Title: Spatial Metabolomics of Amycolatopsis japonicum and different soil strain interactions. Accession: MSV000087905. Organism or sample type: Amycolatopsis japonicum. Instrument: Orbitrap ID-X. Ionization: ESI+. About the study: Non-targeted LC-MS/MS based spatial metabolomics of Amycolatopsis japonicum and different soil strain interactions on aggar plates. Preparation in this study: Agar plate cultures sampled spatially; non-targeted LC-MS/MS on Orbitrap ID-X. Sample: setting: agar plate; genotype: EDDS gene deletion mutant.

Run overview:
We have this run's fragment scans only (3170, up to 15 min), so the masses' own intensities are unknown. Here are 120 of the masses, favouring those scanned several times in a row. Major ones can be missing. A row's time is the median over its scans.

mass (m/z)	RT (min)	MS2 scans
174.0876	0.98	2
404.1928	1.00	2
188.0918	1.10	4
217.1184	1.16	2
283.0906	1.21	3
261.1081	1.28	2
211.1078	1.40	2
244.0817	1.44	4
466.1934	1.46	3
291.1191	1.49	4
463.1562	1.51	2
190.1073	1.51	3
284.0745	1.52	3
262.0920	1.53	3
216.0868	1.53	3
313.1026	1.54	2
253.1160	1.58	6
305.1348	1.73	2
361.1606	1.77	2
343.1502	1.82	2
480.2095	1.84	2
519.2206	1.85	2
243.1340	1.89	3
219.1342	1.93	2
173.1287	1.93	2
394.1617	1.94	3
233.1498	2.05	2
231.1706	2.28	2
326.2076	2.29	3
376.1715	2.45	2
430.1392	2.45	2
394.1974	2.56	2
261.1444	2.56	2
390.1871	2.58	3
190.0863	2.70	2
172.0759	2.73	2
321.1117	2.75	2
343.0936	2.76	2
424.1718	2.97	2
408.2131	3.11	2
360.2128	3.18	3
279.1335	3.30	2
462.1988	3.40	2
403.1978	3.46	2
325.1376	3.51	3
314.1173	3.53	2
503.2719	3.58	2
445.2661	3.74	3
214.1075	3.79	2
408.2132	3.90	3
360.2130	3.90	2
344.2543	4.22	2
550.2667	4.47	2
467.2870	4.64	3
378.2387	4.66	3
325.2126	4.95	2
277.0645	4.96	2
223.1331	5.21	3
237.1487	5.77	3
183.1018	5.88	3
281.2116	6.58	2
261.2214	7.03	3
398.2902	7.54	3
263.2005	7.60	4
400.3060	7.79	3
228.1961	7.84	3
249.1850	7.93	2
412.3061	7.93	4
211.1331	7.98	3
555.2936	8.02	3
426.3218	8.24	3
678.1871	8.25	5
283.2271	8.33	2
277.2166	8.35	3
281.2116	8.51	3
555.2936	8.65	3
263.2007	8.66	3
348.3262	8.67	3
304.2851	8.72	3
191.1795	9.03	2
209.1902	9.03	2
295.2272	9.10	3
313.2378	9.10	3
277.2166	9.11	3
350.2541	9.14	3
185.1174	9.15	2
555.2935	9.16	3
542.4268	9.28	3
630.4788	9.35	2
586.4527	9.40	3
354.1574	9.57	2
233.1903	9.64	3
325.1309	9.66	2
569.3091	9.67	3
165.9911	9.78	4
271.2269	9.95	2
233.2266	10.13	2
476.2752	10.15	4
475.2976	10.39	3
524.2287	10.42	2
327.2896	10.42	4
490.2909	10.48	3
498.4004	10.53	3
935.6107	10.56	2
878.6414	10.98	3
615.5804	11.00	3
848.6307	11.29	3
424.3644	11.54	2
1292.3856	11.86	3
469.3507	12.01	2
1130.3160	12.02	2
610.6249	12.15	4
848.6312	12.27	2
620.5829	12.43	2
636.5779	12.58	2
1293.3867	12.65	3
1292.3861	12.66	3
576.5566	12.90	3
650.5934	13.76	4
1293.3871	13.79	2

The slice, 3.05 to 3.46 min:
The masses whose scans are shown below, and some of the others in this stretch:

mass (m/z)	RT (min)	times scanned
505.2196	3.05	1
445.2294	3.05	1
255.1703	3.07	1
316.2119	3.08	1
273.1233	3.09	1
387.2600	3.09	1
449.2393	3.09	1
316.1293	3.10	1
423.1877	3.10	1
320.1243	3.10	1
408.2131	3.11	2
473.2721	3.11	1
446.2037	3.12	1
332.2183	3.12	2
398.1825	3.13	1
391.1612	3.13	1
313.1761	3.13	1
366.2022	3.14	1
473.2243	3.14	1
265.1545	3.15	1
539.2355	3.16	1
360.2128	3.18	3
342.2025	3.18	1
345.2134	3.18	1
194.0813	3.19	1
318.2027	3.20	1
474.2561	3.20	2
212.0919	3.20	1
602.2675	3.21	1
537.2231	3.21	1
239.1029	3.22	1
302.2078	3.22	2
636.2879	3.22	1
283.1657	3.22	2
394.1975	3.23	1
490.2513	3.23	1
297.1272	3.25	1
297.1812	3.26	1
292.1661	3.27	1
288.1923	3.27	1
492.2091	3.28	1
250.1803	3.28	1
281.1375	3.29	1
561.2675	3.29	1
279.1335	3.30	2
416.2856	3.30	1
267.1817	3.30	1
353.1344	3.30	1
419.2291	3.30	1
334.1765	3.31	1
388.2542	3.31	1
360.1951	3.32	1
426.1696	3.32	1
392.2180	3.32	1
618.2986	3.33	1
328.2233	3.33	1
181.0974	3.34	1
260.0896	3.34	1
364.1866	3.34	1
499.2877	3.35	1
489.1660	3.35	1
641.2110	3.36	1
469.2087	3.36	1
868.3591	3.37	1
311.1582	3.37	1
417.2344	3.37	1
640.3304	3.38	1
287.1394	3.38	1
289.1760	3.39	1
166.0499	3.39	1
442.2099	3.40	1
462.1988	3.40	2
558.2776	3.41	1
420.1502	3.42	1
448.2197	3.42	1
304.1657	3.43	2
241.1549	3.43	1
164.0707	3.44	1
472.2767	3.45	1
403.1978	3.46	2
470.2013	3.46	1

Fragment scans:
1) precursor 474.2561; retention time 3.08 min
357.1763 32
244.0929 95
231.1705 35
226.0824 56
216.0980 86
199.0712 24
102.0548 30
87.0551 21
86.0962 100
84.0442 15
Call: Ion C20H36N5O8+, likely [M+H]+ of C20H35N5O8; structure open. Estimated probability 0.99.
Peak assignments:
  84.0442 C4H6NO+
  86.0962 C5H12N+
  87.0551 C3H7N2O+
  102.0548 C4H8NO2+
  199.0712 C8H11N2O4+
  216.0980 C8H14N3O4+
  226.0824 C9H12N3O4+
  231.1705 C11H23N2O3+
  244.0929 C9H14N3O5+
  357.1763 C15H25N4O6+
Chance of each structure for C20H35N5O8 [M+H]+:
  CC(C)CC(NC(=O)C(CCC(=O)O)NC(=O)C(N)CC(N)=O)C(=O)NC(C(=O)O)C(C)C (in silico): 10%
  CCC(C)C(NC(=O)C(CCC(=O)O)NC(=O)C(N)CC(N)=O)C(=O)NC(C(=O)O)C(C)C (in silico): 3%
  not listed: 87%

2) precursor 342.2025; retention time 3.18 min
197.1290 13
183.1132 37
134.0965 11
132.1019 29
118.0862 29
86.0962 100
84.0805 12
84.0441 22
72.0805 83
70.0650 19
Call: Ion C16H28N3O5+, likely [M+H]+ of C16H27N3O5; structure open. Estimated probability 0.79.
Peak assignments:
  70.0650 C4H8N+
  72.0805 C4H10N+
  84.0441 C4H6NO+
  84.0805 C5H10N+
  86.0962 C5H12N+
  118.0862 C5H12NO2+
  132.1019 C6H14NO2+
  134.0965 C9H12N+
  183.1132 C9H15N2O2+
  197.1290 C10H17N2O2+
Chance of each structure for C16H27N3O5 [M+H]+:
  CC(C)CC(NC(=O)C(NC(=O)C1CCC(=O)N1)C(C)C)C(=O)O (in silico): 9%
  CCC(C)C(NC(=O)C(NC(=O)C1CCC(=O)N1)C(C)C)C(=O)O (in silico): 4%
  not listed: 87%

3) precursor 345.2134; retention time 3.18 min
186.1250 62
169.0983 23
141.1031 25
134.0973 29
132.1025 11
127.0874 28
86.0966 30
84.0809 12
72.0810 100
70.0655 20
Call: Ion C15H29N4O5+, likely [M+H]+ of C15H28N4O5; structure open. Estimated probability 0.94.
Peak assignments:
  70.0655 C4H8N+
  72.0810 C4H10N+
  84.0809 C5H10N+
  86.0966 C5H12N+
  127.0874 C6H11N2O+
  132.1025 C6H14NO2+
  134.0973 C9H12N+
Chance of each structure for C15H28N4O5 [M+H]+:
  Asn-Val-Ile, CCC(C)C(NC(=O)C(NC(=O)C(N)CC(N)=O)C(C)C)C(=O)O: 11%
  Asn-Val-Leu, CC(C)CC(NC(=O)C(NC(=O)C(N)CC(N)=O)C(C)C)C(=O)O: 5%
  not listed: 84%

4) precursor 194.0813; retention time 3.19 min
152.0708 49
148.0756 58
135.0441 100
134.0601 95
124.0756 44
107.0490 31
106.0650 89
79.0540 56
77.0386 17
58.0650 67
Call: The ion is C10H12NO3+. Estimated probability 0.99.
Peak assignments:
  58.0650 C3H8N+
  77.0386 C6H5+
  79.0540 C6H7+
  106.0650 C7H8N+ (C3H4O3 lost)
  107.0490 C7H7O+ (C3H5NO2 lost)
  124.0756 C7H10NO+ (C3H2O2 lost)
  134.0601 C8H8NO+ (C2H4O2 lost)
  135.0441 C8H7O2+ (C2H5NO lost)
  148.0756 C9H10NO+ (CH2O2 lost)
  152.0708 C8H10NO2+ (C2H2O lost)
Chance of each structure for C10H11NO3 [M+H]+:
  N-acetyldopamine quinone methide, CC(=O)NCC=C1C=CC(=O)C(O)=C1: 7%
  Agrocybyne E, CC(=O)OCCCC#CC#CC(N)=O: 5%
  not listed: 88%

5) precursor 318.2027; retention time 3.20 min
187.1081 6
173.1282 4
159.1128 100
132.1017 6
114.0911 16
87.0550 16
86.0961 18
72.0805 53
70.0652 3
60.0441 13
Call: Ion C14H28N3O5+, likely [M+H]+ of C14H27N3O5; structure open. Estimated probability 0.99.
Peak assignments:
  60.0441 C2H6NO+
  72.0805 C4H10N+
  86.0961 C5H12N+
  87.0550 C3H7N2O+
  114.0911 C6H12NO+
  132.1017 C6H14NO2+
  159.1128 C7H15N2O2+
  173.1282 C8H17N2O2+
  187.1081 C8H15N2O3+
Chance of each structure for C14H27N3O5 [M+H]+:
  Ser-Val-Leu, CC(C)CC(NC(=O)C(NC(=O)C(N)CO)C(C)C)C(=O)O: 15%
  Ser-Val-Ile, CCC(C)C(NC(=O)C(NC(=O)C(N)CO)C(C)C)C(=O)O: 12%
  not listed: 73%

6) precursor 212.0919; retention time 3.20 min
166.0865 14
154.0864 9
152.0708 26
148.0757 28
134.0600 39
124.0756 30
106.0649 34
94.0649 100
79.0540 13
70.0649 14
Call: Ion C10H14NO4+, likely [M+H]+ of C10H13NO4; structure open. Estimated probability 0.99.
Peak assignments:
  70.0649 C4H8N+
  79.0540 C6H7+
  94.0649 C6H8N+
  106.0649 C7H8N+
  124.0756 C7H10NO+ (C3H4O3 lost)
  134.0600 C8H8NO+ (C2H6O3 lost)
  148.0757 C9H10NO+ (CH2O2 + H2O lost)
  152.0708 C8H10NO2+ (C2H4O2 lost)
  154.0864 C8H12NO2+ (C2H2O2 lost)
  166.0865 C9H12NO2+ (CH2O2 lost)
Chance of each structure for C10H13NO4 [M+H]+:
  Cc1c(CCC(=O)O)c[nH]c1C(=O)CO (in silico): 8%
  3-[4-(carboxymethyl)-5-methyl-1H-pyrrol-3-yl]propanoic acid, Cc1[nH]cc(CCC(=O)O)c1CC(=O)O: 8%
  3-[4-(2-carboxyethyl)-1H-pyrrol-3-yl]propanoic acid, O=C(O)CCc1c[nH]cc1CCC(=O)O: 7%
  3-[5-(2-carboxyethyl)-1H-pyrrol-2-yl]propanoic acid, O=C(O)CCc1ccc(CCC(=O)O)[nH]1: 5%
  not listed: 72%

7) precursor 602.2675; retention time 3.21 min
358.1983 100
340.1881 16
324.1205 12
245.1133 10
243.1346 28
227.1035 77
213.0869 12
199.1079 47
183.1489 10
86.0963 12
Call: Ion C25H40N5O12+, likely [M+H]+ of C25H39N5O12; structure open. Estimated probability 0.97.
Peak assignments:
  86.0963 C5H12N+
  183.1489 C10H19N2O+
  199.1079 C9H15N2O3+
  213.0869 C9H13N2O4+
  243.1346 C11H19N2O4+
  245.1133 C10H17N2O5+

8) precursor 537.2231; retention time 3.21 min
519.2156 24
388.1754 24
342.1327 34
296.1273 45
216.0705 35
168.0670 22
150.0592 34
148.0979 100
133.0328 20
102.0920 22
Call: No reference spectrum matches. No confident formula.

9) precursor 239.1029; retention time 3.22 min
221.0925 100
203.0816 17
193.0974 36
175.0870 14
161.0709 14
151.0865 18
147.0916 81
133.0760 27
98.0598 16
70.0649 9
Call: Ion C11H15N2O4+, likely [M+H]+ of C11H14N2O4; structure open. Estimated probability 0.96.
Peak assignments:
  70.0649 C4H8N+
  98.0598 C5H8NO+
  133.0760 C8H9N2+
  147.0916 C9H11N2+ (C2H4O4 lost)
  151.0865 C8H11N2O+ (C3H4O3 lost)
  161.0709 C9H9N2O+ (C2H6O3 lost)
  175.0870 C10H11N2O+ (CH2O2 + H2O lost)
  193.0974 C10H13N2O2+ (CH2O2 lost)
  203.0816 C11H11N2O2+ (2 H2O lost)
  221.0925 C11H13N2O3+ (H2O lost)
Chance of each structure for C11H14N2O4 [M+H]+:
  3-[5-(2-carboxyethyl)-6-methylpyrazin-2-yl]propanoic acid, Cc1nc(CCC(=O)O)cnc1CCC(=O)O: 21%
  O=C(O)CCCc1cnc(CCC(=O)O)cn1 (in silico): 7%
  not listed: 72%

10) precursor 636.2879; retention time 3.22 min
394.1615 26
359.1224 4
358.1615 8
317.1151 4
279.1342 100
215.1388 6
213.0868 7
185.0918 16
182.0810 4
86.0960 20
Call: Ion C29H42N5O11+, likely [M+H]+ of C29H41N5O11; structure open. Estimated probability 0.99.
Peak assignments:
  86.0960 C5H12N+
  182.0810 C9H12NO3+
  185.0918 C8H13N2O3+
  213.0868 C9H13N2O4+
  215.1388 C10H19N2O3+
  279.1342 C14H19N2O4+
  358.1615 C15H24N3O7+
  394.1615 C18H24N3O7+

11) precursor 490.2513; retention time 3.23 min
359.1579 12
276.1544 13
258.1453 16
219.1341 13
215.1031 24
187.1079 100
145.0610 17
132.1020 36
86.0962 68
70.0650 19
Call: Ion formula probably C20H36N5O9+. This ion alone may not settle the call. Estimated probability 0.50.
Peak assignments:
  70.0650 C4H8N+
  86.0962 C5H12N+
  132.1020 C6H14NO2+
  145.0610 C5H9N2O3+
  187.1079 C8H15N2O3+
  215.1031 C9H15N2O4+
  219.1341 C9H19N2O4+
  258.1453 C11H20N3O4+
  276.1544 C11H22N3O5+

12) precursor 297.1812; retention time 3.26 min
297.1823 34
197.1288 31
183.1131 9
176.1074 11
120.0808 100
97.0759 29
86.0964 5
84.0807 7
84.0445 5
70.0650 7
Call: Ion formula probably C15H25N2O4+. This ion alone may not settle the call. Estimated probability 0.77.
Peak assignments:
  70.0650 C4H8N+
  84.0445 C4H6NO+
  84.0807 C5H10N+
  86.0964 C5H12N+
  97.0759 C5H9N2+
  120.0808 C8H10N+
  176.1074 C11H14NO+
  183.1131 C9H15N2O2+
  197.1288 C10H17N2O2+
  297.1823 C15H25N2O4+ (precursor)

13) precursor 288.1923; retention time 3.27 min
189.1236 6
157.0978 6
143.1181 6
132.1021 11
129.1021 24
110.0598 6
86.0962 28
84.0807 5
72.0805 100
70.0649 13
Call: Ion C13H26N3O4+, likely [M+H]+ of C13H25N3O4; structure open. Estimated probability 0.98. Likely class: Polypeptides.
Peak assignments:
  70.0649 C4H8N+
  72.0805 C4H10N+
  84.0807 C5H10N+
  86.0962 C5H12N+
  110.0598 C6H8NO+
  129.1021 C6H13N2O+
  132.1021 C6H14NO2+
  143.1181 C7H15N2O+
  157.0978 C7H13N2O2+
  189.1236 C8H17N2O3+ (C5H9NO lost)
Chance of each structure for C13H25N3O4 [M+H]+:
  Val-Gly-Ile, CCC(C)C(NC(=O)CNC(=O)C(N)C(C)C)C(=O)O: 36%
  Val-Gly-Leu, CC(C)CC(NC(=O)CNC(=O)C(N)C(C)C)C(=O)O: 9%
  not listed: 55%

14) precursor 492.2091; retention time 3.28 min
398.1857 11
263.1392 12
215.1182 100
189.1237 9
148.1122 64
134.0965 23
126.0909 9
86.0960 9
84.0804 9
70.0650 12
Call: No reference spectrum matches. No confident formula. Small ions: 148.1122 C10H14N+, 134.0965 C9H12N+, 126.0909 C7H12NO+, 86.0960 C5H12N+, 84.0804 C5H10N+, 70.0650 C4H8N+.

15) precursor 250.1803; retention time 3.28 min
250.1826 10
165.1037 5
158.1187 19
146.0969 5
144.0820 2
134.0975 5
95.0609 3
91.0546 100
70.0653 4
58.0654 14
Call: Ion C15H24NO2+, likely [M]+ of C15H24NO2; structure open. Estimated probability 0.89. Likely class: Benzene and substituted derivatives.
Peak assignments:
  58.0654 C3H8N+
  91.0546 C7H7+
  146.0969 C10H12N+
  250.1826 C15H24NO2+ (precursor)
Chance of each structure for C15H24NO2 [M]+:
  C[N+](C)(CCCCCC(=O)O)Cc1ccccc1 (in silico): 23%
  not listed: 77%

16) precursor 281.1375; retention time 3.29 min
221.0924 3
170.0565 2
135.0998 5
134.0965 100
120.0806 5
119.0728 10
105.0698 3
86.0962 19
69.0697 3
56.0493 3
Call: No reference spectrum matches. No confident formula. Small ions: 134.0965 C9H12N+, 120.0806 C8H10N+, 86.0962 C5H12N+.

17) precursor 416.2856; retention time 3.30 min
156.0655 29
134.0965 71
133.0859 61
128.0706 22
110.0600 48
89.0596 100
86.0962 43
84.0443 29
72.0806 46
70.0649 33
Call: Ion formula probably C18H42NO9+. A better scan would help confirm this. Estimated probability 0.82.
Peak assignments:
  89.0596 C4H9O2+
  133.0859 C6H13O3+
  156.0655 C7H10NO3+

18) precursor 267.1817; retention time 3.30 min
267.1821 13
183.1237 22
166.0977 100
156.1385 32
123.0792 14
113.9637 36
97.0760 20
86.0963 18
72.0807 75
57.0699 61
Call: Ion formula probably C13H23N4O2+. Estimated probability 0.65.
Peak assignments:
  57.0699 C4H9+
  72.0807 C4H10N+
  86.0963 C5H12N+
  97.0760 C5H9N2+
  123.0792 C6H9N3+•
  156.1385 C9H18NO+
  166.0977 C8H12N3O+
  183.1237 C8H15N4O+ (C5H8O lost)
  267.1821 C13H23N4O2+ (precursor)

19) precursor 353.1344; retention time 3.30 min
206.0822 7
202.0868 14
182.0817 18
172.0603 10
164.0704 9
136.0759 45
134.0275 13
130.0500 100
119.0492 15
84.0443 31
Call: Ion C16H21N2O7+, likely [M+H]+ of C16H20N2O7; structure open. Estimated probability 0.96.
Peak assignments:
  84.0443 C4H6NO+
  119.0492 C8H7O+
  130.0500 C5H8NO3+
  136.0759 C8H10NO+
  164.0704 C9H10NO2+
  172.0603 C7H10NO4+
  182.0817 C9H12NO3+
  202.0868 C12H12NO2+
Chance of each structure for C16H20N2O7 [M+H]+:
  CC(=O)NC(CCC(=O)NC(Cc1ccc(O)cc1)C(=O)O)C(=O)O (in silico): 21%
  not listed: 79%

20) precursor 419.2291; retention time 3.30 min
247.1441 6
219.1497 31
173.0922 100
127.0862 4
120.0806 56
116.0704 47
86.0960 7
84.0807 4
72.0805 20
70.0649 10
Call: Ion C21H31N4O5+, likely [M+H]+ of C21H30N4O5; structure open. Estimated probability 0.99.
Peak assignments:
  70.0649 C4H8N+
  72.0805 C4H10N+
  86.0960 C5H12N+
  116.0704 C5H10NO2+
  120.0806 C8H10N+
  173.0922 C7H13N2O3+
  219.1497 C13H19N2O+
  247.1441 C14H19N2O2+
Chance of each structure for C21H30N4O5 [M+H]+:
  CC(C)C(NC(=O)C(N)Cc1ccccc1)C(=O)N1CCCC1C(=O)NCC(=O)O (in silico): 14%
  not listed: 86%

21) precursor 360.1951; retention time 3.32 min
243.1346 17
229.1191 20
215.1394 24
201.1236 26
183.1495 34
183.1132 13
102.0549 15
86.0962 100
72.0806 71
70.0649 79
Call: Ion C16H30N3O4S+, likely [M+H]+ of C16H29N3O4S; structure open. Estimated probability 0.97.
Peak assignments:
  70.0649 C4H8N+
  72.0806 C4H10N+
  86.0962 C5H12N+
  102.0549 C4H8NO2+
  183.1132 C9H15N2O2+
  183.1495 C10H19N2O+
  201.1236 C9H17N2O3+
  215.1394 C10H19N2O3+
  243.1346 C11H19N2O4+
Chance of each structure for C16H29N3O4S [M+H]+:
  Pro-Ile-Met, CCC(C)C(NC(=O)C1CCCN1)C(=O)NC(CCSC)C(=O)O: 16%
  not listed: 84%

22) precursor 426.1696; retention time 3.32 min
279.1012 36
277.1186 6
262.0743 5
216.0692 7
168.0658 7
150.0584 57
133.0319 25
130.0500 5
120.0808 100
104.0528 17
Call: Ion C19H28N3O6S+, likely [M+H]+ of C19H27N3O6S; structure open. Estimated probability 1.00.
Peak assignments:
  104.0528 C4H10NS+
  120.0808 C8H10N+
  130.0500 C5H8NO3+
  133.0319 C5H9O2S+
  150.0584 C5H12NO2S+
  168.0658 C8H10NO3+
  216.0692 C9H14NO3S+
  262.0743 C10H16NO5S+
  277.1186 C14H17N2O4+
Chance of each structure for C19H27N3O6S [M+H]+:
  CSCCC(NC(=O)CCC(NC(=O)C(N)Cc1ccccc1)C(=O)O)C(=O)O (in silico): 22%
  Phe-Glu-Met, CSCCC(NC(=O)C(CCC(=O)O)NC(=O)C(N)Cc1ccccc1)C(=O)O: 4%
  not listed: 74%

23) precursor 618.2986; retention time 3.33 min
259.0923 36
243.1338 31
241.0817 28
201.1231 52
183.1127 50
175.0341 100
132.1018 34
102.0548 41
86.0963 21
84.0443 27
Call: Ion C26H44N5O12+, likely [M+H]+ of C26H43N5O12; structure open. Estimated probability 0.98.
Peak assignments:
  84.0443 C4H6NO+
  86.0963 C5H12N+
  102.0548 C4H8NO2+
  132.1018 C6H14NO2+
  175.0341 C5H7N2O5+
  183.1127 C9H15N2O2+
  201.1231 C9H17N2O3+
  241.0817 C10H13N2O5+
  243.1338 C11H19N2O4+
  259.0923 C10H15N2O6+

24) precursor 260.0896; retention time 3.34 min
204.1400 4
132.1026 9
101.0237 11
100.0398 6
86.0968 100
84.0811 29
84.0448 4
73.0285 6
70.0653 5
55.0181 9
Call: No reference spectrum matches. Tentative formulas, best first: C7H19NO7P+ 0.77; C12H15NNaO4+ 0.10. Under C7H19NO7P+: fragments: 132.1026 C6H14NO2+, 101.0237 C4H5O3+, 100.0398 C4H6NO2+, 86.0968 C5H12N+, 84.0811 C5H10N+, 84.0448 C4H6NO+, 73.0285 C3H5O2+, 70.0653 C4H8N+, 55.0181 C3H3O+.

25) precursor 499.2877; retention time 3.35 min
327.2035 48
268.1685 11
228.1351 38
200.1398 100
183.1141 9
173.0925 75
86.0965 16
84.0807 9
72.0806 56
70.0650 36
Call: Ion C22H39N6O7+, likely [M+H]+ of C22H38N6O7; structure open. Estimated probability 0.99.
Peak assignments:
  70.0650 C4H8N+
  72.0806 C4H10N+
  84.0807 C5H10N+
  86.0965 C5H12N+
  173.0925 C7H13N2O3+
  200.1398 C9H18N3O2+
  268.1685 C18H22NO+

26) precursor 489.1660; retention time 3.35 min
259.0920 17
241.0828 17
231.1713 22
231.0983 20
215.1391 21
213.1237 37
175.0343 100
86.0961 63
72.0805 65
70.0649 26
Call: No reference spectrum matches. No confident formula. Small ions: 86.0961 C5H12N+, 72.0805 C4H10N+, 70.0649 C4H8N+.

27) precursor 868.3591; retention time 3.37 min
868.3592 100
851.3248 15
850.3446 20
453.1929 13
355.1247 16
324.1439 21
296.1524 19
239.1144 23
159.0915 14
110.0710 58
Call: Ion C38H58N7O12S2+, likely [2M+NH4]+ of C19H27N3O6S; structure open. Estimated probability 0.91. Likely class: Carboxylic acids and derivatives. This ion alone may not settle the call.
Peak assignments:
  110.0710 C5H8N3+
  159.0915 C10H11N2+
  239.1144 C10H15N4O3+
  296.1524 C12H26NO5S+
  850.3446 C38H56N7O11S2+ (H2O lost)
  868.3592 C38H58N7O12S2+ (precursor)

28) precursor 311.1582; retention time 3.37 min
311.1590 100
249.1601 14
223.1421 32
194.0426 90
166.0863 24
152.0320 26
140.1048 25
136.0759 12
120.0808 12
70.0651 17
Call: Ion C13H24N2NaO5+, likely [M+Na]+ of C13H24N2O5; structure open. Estimated probability 0.96.
Peak assignments:
  70.0651 C4H8N+
  120.0808 C8H10N+
  136.0759 C8H10NO+
  140.1048 C6H15NNaO+
  152.0320 C5H7NNaO3+
  166.0863 C9H12NO2+
  194.0426 C7H9NNaO4+
  223.1421 C10H20N2NaO2+ (C3H4O3 lost)
  311.1590 C13H24N2NaO5+ (precursor)

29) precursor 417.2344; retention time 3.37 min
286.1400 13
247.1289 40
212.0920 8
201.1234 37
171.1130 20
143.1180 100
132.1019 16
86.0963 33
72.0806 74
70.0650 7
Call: Ion C18H33N4O7+, likely [M+H]+ of C18H32N4O7; structure open. Estimated probability 0.96.
Peak assignments:
  70.0650 C4H8N+
  72.0806 C4H10N+
  86.0963 C5H12N+
  132.1019 C6H14NO2+
  143.1180 C7H15N2O+
  171.1130 C8H15N2O2+
  201.1234 C9H17N2O3+
  212.0920 C10H14NO4+
  247.1289 C10H19N2O5+
  286.1400 C12H20N3O5+

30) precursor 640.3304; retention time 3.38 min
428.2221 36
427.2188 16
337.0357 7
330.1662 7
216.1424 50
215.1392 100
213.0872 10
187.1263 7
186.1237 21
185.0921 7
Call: Ion C28H46N7O10+, likely [M+H]+ of C28H45N7O10; structure open. Estimated probability 0.90.
Peak assignments:
  185.0921 C8H13N2O3+
  186.1237 C8H16N3O2+
  215.1392 C10H19N2O3+
  427.2188 C19H31N4O7+
Chance of each structure for C28H45N7O10 [M+H]+:
  CC(C)C(NC(=O)C1CCCN1C(=O)C(CC(=O)O)NC(=O)C1CCCN1C(=O)C(NC(=O)C(N)CC(N)=O)C(C)C)C(=O)O (in silico): 14%
  not listed: 86%

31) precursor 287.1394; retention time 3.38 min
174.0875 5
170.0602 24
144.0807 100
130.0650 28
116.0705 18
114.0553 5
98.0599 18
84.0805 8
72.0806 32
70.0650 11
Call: The ion is C16H19N2O3+. Estimated probability 0.99.
Peak assignments:
  70.0650 C4H8N+
  72.0806 C4H10N+
  84.0805 C5H10N+
  98.0599 C5H8NO+
  114.0553 C5H8NO2+
  116.0705 C5H10NO2+
  130.0650 C9H8N+
  144.0807 C10H10N+
  170.0602 C11H8NO+

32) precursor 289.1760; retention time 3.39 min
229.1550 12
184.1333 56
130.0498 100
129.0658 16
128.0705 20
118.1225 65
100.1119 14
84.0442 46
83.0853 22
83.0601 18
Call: Elutes with scan 28, and the two masses fit one molecule, C13H24N2O5, as [M+Na]+ there and [M+H]+ here. The ion is then C13H25N2O5+.
Peak assignments:
  83.0601 C4H7N2+
  83.0853 C6H11+
  84.0442 C4H6NO+
  100.1119 C6H14N+
  118.1225 C6H16NO+
  128.0705 C6H10NO2+
  129.0658 C5H9N2O2+
  130.0498 C5H8NO3+
  184.1333 C10H18NO2+
  229.1550 C11H21N2O3+ (C2H4O2 lost)

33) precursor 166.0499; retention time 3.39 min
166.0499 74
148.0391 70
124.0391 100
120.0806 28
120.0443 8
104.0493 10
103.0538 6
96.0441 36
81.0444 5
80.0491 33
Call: Ion C8H8NO3+, likely [M+H]+ of C8H7NO3; structure open. Estimated probability 0.98. Likely class: Pyridines and derivatives.
Peak assignments:
  80.0491 C5H6N+ (C3H2O3 lost)
  96.0441 C5H6NO+ (C3H2O2 lost)
  104.0493 C7H6N+ (CH2O3 lost)
  120.0443 C7H6NO+ (CH2O2 lost)
  124.0391 C6H6NO2+ (C2H2O lost)
  148.0391 C8H6NO2+ (H2O lost)
  166.0499 C8H8NO3+ (precursor)

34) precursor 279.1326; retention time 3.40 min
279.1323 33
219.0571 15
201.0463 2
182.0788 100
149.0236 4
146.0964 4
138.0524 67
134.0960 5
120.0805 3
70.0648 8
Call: Ion C12H20N2NaO4+, likely [M+Na]+ of C12H20N2O4; structure open. Estimated probability 0.99.
Peak assignments:
  70.0648 C4H8N+
  134.0960 C9H12N+
  138.0524 C5H9NNaO2+
  182.0788 C7H13NNaO3+ (C5H7NO lost)
  279.1323 C12H20N2NaO4+ (precursor)
Chance of each structure for C12H20N2O4 [M+Na]+:
  CC(=O)NC(C(=O)N1CCCC1C(=O)O)C(C)C: 26%
  not listed: 74%

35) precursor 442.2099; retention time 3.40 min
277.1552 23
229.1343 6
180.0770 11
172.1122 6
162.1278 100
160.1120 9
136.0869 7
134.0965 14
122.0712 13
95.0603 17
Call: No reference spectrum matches. No confident formula. Small ions: 172.1122 C12H14N+, 162.1278 C11H16N+, 160.1120 C11H14N+, 136.0869 C7H10N3+, 134.0965 C9H12N+, 122.0712 C6H8N3+, 95.0603 C5H7N2+.

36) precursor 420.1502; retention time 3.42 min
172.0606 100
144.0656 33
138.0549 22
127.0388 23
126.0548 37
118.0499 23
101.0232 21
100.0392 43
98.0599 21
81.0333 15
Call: Ion formula probably C17H26NO11+. Estimated probability 0.90.
Peak assignments:
  81.0333 C5H5O+
  98.0599 C5H8NO+
  100.0392 C4H6NO2+
  101.0232 C4H5O3+
  118.0499 C4H8NO3+
  126.0548 C6H8NO2+
  127.0388 C6H7O3+
  138.0549 C7H8NO2+
  144.0656 C6H10NO3+
  172.0606 C7H10NO4+

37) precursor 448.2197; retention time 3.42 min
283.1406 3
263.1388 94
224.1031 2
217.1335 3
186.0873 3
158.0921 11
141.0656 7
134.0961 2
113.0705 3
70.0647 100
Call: Ion C21H30N5O6+, likely [M+H]+ of C21H29N5O6; structure open. Estimated probability 0.96.
Peak assignments:
  70.0647 C4H8N+
  141.0656 C6H9N2O2+
  158.0921 C6H12N3O2+
  263.1388 C14H19N2O3+
Chance of each structure for C21H29N5O6 [M+H]+:
  CC(NC(=O)C(N)CC(N)=O)C(=O)N1CCCC1C(=O)NC(Cc1ccccc1)C(=O)O (in silico): 13%
  NCC(=O)NC(CCC(N)=O)C(=O)N1CCCC1C(=O)NC(Cc1ccccc1)C(=O)O: 10%
  not listed: 77%

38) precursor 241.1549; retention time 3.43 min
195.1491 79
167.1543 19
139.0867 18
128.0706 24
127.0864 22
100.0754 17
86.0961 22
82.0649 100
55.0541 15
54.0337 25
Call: Ion C12H21N2O3+, likely [M+H]+ of C12H20N2O3; structure open. Estimated probability 0.95.
Peak assignments:
  54.0337 C3H4N+
  55.0541 C4H7+
  82.0649 C5H8N+
  86.0961 C5H12N+
  100.0754 C5H10NO+
  127.0864 C6H11N2O+
  128.0706 C6H10NO2+
  139.0867 C7H11N2O+
  167.1543 C10H19N2+ (C2H2O3 lost)
  195.1491 C11H19N2O+ (CH2O2 lost)
Chance of each structure for C12H20N2O3 [M+H]+:
  CCC(C)C(NC(=O)C1=NCCCC1)C(=O)O (in silico): 15%
  CC(C)CC(NC(=O)C1=NCCCC1)C(=O)O (in silico): 3%
  CCC(C)C(NC(=O)C(C)=C1CNC1)C(=O)O: 3%
  not listed: 79%

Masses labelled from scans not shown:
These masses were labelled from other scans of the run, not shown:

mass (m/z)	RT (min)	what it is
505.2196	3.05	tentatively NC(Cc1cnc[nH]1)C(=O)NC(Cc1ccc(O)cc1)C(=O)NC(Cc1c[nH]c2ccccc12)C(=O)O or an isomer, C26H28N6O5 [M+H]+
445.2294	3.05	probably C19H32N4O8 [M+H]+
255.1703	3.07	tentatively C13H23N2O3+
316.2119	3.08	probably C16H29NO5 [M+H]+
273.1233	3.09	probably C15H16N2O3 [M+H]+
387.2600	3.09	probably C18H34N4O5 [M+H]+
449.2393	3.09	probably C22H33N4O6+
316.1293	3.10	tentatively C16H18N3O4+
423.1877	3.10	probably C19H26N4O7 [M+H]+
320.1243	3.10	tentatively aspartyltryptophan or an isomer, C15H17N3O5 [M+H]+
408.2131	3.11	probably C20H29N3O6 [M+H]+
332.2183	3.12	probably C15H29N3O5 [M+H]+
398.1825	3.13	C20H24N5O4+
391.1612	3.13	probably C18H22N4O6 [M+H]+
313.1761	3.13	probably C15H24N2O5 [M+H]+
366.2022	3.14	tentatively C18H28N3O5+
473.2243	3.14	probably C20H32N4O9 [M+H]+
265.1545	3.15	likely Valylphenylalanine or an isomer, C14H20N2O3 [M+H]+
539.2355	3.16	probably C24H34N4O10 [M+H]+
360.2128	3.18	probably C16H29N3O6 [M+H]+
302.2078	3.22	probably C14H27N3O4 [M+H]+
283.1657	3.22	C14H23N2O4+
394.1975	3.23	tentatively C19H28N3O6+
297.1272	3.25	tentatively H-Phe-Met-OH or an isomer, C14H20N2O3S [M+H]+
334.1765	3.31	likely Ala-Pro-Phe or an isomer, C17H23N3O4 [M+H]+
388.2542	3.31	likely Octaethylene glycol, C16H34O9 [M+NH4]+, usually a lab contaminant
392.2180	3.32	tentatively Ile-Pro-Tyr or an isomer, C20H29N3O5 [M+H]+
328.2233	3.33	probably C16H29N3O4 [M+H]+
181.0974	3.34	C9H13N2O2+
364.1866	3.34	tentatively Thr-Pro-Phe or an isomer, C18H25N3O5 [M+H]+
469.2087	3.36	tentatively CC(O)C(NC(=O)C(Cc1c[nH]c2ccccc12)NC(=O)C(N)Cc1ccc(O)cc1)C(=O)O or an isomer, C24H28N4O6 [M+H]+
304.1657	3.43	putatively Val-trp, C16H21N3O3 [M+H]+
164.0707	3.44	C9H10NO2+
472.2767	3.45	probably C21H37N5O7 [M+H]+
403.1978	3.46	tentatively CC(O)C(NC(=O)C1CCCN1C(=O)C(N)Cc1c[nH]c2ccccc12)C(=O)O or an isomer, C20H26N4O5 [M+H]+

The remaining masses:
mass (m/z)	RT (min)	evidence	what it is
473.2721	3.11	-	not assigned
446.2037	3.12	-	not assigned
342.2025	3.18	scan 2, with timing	probably [M+H-H2O]+ of the molecule that gives 360.2128 (C16H29N3O6)
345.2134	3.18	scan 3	probably C15H28N4O5 [M+H]+
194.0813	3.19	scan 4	C10H12NO3+
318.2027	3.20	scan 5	probably C14H27N3O5 [M+H]+
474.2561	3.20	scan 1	probably C20H35N5O8 [M+H]+
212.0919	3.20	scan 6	probably C10H13NO4 [M+H]+
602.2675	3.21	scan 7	probably C25H39N5O12 [M+H]+
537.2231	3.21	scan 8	not assigned
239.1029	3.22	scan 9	probably C11H14N2O4 [M+H]+
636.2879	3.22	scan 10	probably C29H41N5O11 [M+H]+
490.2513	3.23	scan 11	tentatively C20H36N5O9+
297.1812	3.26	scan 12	tentatively C15H25N2O4+
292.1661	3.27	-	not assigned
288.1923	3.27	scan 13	probably C13H25N3O4 [M+H]+
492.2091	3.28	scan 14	not assigned
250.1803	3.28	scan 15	probably C15H24NO2 [M]+
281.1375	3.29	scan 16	not assigned
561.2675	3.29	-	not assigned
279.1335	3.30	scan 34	probably C12H20N2O4 [M+Na]+
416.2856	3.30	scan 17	tentatively C18H42NO9+
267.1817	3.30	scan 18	tentatively C13H23N4O2+
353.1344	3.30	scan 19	probably C16H20N2O7 [M+H]+
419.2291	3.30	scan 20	probably C21H30N4O5 [M+H]+
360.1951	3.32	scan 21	probably C16H29N3O4S [M+H]+
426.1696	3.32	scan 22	probably C19H27N3O6S [M+H]+
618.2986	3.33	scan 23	probably C26H43N5O12 [M+H]+
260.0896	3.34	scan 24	not assigned
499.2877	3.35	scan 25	probably C22H38N6O7 [M+H]+
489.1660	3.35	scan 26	not assigned
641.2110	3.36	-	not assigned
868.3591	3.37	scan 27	probably C19H27N3O6S [2M+NH4]+
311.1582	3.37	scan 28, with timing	probably [M+Na]+ of the molecule that gives 289.1760 (C13H24N2O5)
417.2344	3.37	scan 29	probably C18H32N4O7 [M+H]+
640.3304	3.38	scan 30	probably C28H45N7O10 [M+H]+
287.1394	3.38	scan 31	C16H19N2O3+
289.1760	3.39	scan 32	probably C13H24N2O5 [M+H]+
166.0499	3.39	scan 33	probably C8H7NO3 [M+H]+
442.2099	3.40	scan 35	not assigned
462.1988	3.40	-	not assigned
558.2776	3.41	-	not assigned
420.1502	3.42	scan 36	tentatively C17H26NO11+
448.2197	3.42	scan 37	probably C21H29N5O6 [M+H]+
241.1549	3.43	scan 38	probably C12H20N2O3 [M+H]+
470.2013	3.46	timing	probably [M+Na]+ of the molecule that gives 448.2197 (C21H29N5O6)

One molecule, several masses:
- At 3.18 min, 2 masses probably come from one molecule, C16H29N3O6: 360.2128 [M+H]+ and 342.2025 [M+H-H2O]+.
- At 3.39 min, 2 masses probably come from one molecule, C13H24N2O5: 289.1760 [M+H]+ and 311.1582 [M+Na]+.
- At 3.42 min, 2 masses probably come from one molecule, C21H29N5O6: 448.2197 [M+H]+ and 470.2013 [M+Na]+.